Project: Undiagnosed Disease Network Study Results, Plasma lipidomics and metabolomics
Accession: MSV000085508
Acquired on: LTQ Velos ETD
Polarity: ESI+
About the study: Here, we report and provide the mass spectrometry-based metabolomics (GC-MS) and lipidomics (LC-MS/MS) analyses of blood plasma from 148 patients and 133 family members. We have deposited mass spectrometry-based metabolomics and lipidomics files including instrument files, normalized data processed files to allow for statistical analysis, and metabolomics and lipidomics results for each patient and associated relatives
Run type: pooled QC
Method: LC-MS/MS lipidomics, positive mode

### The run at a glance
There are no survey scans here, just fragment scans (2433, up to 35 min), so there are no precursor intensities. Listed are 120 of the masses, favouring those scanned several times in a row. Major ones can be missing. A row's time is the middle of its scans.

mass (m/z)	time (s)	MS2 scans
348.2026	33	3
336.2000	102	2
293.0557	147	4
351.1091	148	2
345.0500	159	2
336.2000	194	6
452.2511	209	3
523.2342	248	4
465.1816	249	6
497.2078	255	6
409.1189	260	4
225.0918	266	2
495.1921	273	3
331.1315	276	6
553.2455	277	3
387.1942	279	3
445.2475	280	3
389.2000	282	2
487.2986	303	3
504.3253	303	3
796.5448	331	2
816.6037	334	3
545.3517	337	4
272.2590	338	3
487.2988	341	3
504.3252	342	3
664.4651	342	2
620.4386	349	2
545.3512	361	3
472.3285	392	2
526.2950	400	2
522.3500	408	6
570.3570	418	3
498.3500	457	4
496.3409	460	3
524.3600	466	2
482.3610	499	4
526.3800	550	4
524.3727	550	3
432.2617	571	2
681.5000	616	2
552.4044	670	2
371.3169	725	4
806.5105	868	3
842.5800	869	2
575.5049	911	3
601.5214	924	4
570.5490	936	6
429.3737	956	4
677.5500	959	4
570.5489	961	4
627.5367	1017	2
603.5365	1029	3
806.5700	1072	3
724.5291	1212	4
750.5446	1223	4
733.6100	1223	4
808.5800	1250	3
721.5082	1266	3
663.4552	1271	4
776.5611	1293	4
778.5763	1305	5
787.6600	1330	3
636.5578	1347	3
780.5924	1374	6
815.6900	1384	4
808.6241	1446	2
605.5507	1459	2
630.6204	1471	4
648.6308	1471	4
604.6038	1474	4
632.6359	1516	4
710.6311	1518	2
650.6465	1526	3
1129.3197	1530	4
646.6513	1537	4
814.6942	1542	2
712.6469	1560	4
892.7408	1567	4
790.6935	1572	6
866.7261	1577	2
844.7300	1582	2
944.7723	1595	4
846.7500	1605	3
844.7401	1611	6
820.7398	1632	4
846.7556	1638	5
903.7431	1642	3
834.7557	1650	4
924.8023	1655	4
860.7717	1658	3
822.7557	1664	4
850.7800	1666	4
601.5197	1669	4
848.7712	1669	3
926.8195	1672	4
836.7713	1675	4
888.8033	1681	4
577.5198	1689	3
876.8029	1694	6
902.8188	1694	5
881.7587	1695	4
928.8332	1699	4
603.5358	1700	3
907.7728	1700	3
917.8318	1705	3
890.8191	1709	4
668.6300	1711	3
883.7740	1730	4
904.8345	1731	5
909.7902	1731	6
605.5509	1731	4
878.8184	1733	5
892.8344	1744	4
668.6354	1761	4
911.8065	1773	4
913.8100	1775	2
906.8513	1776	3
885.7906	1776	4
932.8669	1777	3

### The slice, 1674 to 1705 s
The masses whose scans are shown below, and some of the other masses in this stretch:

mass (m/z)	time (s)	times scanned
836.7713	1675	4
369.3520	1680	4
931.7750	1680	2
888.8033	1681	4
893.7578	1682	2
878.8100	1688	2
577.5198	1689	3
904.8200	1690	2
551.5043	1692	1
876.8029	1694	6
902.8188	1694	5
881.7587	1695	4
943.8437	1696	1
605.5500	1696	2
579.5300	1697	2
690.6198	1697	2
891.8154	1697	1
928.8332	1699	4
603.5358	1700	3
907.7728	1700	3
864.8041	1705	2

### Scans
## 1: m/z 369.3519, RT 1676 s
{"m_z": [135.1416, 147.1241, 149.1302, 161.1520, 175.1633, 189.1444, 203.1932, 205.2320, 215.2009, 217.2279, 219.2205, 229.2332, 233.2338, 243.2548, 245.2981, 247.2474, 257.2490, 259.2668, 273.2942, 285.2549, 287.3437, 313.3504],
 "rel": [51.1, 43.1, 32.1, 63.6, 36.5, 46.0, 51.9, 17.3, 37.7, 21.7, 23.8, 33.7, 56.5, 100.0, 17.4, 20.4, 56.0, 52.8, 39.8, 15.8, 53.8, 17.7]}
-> Composition C27H45+; not identified further. This scan alone may not settle the call. Some main peaks are unassigned, so the spectrum may be mixed.

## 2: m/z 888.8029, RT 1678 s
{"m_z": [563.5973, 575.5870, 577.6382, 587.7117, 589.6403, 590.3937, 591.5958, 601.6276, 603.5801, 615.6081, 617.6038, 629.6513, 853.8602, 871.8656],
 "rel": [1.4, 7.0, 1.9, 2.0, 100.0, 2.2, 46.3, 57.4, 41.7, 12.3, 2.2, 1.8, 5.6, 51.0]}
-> Assigned ions: 615.6081 C42H79O2+, 601.6276 C42H81O+. Composition C56H106NO6+; not identified further.

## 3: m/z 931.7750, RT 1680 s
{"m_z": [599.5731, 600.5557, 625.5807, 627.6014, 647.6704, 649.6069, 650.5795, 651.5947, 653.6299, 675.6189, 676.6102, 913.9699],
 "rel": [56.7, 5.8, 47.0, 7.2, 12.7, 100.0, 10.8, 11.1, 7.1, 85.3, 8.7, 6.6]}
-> Composition C59H104NaO6+; not identified further. This scan alone may not settle the call.

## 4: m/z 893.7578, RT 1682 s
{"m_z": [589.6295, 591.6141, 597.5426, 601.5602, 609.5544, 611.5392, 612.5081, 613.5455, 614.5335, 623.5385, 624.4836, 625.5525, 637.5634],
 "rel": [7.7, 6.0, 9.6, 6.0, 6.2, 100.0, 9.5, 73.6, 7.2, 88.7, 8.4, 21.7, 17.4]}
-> Likely formula C56H102O6 ([M+Na]+, ion C56H102NaO6+). This scan alone may not settle the call. Confidence 0.89.

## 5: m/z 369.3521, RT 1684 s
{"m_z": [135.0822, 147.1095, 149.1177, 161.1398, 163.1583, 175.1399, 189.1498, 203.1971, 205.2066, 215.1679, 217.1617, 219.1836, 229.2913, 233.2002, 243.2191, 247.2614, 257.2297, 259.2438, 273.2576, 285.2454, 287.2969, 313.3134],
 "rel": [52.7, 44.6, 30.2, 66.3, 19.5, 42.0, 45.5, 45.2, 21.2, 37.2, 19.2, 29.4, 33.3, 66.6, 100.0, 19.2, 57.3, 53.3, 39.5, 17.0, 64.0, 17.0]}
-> Assigned product ions: 273.2576 C20H33+, 259.2438 C19H31+. Ion formula probably C27H45+. Some main peaks are unassigned, so the spectrum may be mixed.

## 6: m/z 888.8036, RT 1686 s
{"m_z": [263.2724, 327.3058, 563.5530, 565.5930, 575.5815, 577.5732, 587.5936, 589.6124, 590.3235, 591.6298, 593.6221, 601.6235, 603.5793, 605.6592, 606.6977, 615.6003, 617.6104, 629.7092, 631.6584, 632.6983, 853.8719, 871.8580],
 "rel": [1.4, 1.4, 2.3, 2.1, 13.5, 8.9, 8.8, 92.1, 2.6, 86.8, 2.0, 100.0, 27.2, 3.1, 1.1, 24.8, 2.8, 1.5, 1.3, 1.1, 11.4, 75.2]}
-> Appears at about the same time as scan 4, and together they fit one molecule, C56H102O6, as [M+Na]+ there and [M+NH4]+ here. That would make the ion C56H106NO6+.

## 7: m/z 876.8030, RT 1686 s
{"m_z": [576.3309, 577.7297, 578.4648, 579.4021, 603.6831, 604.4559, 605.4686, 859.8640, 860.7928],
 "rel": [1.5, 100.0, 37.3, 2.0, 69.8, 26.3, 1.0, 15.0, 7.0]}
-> Composition C55H106NO6+; not identified further. This scan alone may not settle the call.

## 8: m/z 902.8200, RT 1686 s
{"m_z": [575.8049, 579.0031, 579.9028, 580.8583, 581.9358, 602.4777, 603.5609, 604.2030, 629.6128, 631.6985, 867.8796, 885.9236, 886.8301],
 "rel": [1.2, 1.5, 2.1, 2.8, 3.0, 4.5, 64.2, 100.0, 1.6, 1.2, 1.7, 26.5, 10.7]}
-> Composition C57H108NO6+; not identified further. Some main peaks are unassigned, so the spectrum may be mixed.

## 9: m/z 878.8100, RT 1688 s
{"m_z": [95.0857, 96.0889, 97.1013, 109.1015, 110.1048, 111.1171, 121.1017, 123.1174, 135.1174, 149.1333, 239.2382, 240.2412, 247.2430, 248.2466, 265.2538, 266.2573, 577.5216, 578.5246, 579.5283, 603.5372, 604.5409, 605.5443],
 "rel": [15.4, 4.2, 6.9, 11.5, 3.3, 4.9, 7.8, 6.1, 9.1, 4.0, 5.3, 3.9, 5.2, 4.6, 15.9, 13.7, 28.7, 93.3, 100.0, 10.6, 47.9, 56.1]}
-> Ion formula probably C55H106NO6+. The selected precursor is its M+2 isotope peak.

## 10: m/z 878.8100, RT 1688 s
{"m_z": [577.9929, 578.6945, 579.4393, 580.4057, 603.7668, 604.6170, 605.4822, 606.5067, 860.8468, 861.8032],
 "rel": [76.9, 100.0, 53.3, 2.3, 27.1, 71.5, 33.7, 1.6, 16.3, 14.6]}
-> Ion formula probably C55H106NO6+. The selected precursor is its M+2 isotope peak.

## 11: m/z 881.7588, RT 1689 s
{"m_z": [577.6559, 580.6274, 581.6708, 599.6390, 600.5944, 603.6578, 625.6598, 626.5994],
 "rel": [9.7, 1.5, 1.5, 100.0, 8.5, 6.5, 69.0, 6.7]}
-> Composition C55H102NaO6+; not identified further. This scan alone may not settle the call.

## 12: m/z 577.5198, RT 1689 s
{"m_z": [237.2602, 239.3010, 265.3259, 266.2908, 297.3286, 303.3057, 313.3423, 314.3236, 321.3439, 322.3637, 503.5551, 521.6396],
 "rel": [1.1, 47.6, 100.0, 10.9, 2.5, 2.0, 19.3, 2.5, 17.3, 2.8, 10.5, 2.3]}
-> Composition C37H69O4+; not identified further. This scan alone may not settle the call. Some main peaks are unassigned, so the spectrum may be mixed.

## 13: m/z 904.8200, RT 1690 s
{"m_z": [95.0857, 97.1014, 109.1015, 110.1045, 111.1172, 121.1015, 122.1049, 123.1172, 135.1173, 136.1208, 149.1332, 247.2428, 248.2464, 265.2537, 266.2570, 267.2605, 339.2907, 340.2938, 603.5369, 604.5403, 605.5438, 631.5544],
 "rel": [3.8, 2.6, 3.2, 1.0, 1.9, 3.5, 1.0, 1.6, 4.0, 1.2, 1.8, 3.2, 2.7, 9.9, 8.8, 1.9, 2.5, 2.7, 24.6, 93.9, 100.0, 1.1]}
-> Ion formula probably C57H108NO6+. The selected precursor is its M+2 isotope peak.

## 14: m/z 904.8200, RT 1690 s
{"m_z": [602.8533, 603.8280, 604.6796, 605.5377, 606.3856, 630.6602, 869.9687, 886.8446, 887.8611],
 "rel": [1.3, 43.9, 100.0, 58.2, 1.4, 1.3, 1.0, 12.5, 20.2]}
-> Ion formula probably C57H108NO6+. The selected precursor is its M+2 isotope peak. Confidence 0.59.

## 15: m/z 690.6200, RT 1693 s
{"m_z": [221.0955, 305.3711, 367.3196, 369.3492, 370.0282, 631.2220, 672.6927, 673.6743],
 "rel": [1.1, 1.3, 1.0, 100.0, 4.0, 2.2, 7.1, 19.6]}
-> Ion formula probably C47H80NO2+. This scan alone may not settle the call.

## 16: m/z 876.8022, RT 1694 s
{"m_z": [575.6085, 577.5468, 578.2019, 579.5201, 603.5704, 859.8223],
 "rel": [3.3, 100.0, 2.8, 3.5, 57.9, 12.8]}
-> Composition C55H106NO6+; not identified further. Confidence 0.96. Likely class: Glycerolipids. This scan alone may not settle the call.

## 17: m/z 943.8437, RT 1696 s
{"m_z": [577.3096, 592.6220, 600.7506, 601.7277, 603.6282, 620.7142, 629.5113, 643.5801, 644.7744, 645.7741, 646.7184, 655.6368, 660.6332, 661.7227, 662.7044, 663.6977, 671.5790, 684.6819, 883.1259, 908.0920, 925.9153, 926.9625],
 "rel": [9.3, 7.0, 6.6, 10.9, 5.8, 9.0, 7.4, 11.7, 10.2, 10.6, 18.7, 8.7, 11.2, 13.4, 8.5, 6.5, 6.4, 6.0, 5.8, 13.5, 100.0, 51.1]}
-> Ion formula probably C59H111N2O6+. This ion alone may not settle the call.

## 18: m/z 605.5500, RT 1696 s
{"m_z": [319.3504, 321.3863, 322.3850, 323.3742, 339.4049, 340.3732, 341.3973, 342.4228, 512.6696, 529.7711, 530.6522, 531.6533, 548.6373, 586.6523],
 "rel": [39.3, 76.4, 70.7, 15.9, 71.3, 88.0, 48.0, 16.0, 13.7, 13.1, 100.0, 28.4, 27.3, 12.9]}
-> Composition C39H73O4+; not identified further. This scan alone may not settle the call.

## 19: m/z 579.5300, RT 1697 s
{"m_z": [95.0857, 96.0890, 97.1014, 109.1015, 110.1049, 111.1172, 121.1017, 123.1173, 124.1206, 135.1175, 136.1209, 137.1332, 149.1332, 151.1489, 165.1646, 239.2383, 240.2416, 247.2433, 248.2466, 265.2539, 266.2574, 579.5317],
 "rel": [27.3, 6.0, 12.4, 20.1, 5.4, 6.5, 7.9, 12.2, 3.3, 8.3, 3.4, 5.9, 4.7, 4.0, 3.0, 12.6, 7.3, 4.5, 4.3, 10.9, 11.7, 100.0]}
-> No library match. No formula scored well. Small ions: 135.1175 C10H15+, 123.1173 C9H15+, 109.1015 C8H13+, 97.1014 C7H13+, 95.0857 C7H11+.

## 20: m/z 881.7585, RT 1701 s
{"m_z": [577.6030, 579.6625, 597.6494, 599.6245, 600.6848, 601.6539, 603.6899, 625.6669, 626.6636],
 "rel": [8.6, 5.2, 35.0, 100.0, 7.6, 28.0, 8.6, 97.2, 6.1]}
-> Composition C55H102NaO6+; not identified further. This scan alone may not settle the call.

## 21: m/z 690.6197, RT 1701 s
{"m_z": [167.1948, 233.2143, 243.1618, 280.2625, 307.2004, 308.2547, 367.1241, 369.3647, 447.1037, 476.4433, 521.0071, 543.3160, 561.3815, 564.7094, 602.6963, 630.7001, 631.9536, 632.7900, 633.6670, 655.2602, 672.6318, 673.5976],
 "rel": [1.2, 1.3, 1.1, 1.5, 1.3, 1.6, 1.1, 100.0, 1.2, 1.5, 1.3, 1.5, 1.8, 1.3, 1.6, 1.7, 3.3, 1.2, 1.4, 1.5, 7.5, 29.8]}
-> Ion formula probably C47H80NO2+. This scan alone may not settle the call. Some main peaks are unassigned, so the spectrum may be mixed.

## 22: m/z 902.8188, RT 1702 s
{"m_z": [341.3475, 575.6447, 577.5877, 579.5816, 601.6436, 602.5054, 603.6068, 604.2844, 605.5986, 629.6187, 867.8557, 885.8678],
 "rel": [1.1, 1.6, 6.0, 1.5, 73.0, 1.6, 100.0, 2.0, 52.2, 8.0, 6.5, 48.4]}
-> Composition C57H108NO6+; not identified further. This scan alone may not settle the call.

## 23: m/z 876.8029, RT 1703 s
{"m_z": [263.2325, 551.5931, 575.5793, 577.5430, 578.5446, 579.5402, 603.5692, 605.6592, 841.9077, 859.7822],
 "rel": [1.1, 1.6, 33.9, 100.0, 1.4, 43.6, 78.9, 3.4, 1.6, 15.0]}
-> Fragment formulas: 859.7822 C55H103O6+, 575.5793 C39H75O2+. Ion formula probably C55H106NO6+. Confidence 0.80.

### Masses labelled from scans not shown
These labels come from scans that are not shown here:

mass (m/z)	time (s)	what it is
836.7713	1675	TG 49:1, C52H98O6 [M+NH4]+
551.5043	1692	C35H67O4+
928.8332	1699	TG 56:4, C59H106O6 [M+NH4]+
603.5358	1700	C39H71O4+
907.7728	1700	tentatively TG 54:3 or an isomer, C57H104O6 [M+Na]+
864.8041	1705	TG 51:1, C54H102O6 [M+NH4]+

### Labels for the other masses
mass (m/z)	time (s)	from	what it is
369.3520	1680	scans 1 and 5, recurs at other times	probably C27H45+ (the spectrum may be mixed) (perhaps background, or a peak's tail)
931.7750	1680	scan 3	probably C59H104NaO6+
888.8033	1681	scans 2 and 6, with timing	probably [M+NH4]+ of the molecule that gives 893.7578 (C56H102O6)
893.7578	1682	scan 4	probably C56H102O6 [M+Na]+
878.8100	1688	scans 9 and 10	perhaps an isotope peak of C55H106NO6+
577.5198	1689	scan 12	probably C37H69O4+ (the spectrum may be mixed)
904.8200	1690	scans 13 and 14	perhaps an isotope peak of C57H108NO6+
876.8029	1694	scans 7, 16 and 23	probably C55H106NO6+
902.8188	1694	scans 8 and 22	probably C57H108NO6+ (the spectrum may be mixed)
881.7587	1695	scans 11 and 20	probably C55H102NaO6+
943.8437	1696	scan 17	tentatively C59H111N2O6+
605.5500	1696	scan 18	probably C39H73O4+
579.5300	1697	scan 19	unknown
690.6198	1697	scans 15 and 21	tentatively C47H80NO2+
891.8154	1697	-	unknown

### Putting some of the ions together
- At 1682 s, 2 masses probably come from one molecule, C56H102O6: 893.7578 [M+Na]+ and 888.8033 [M+NH4]+.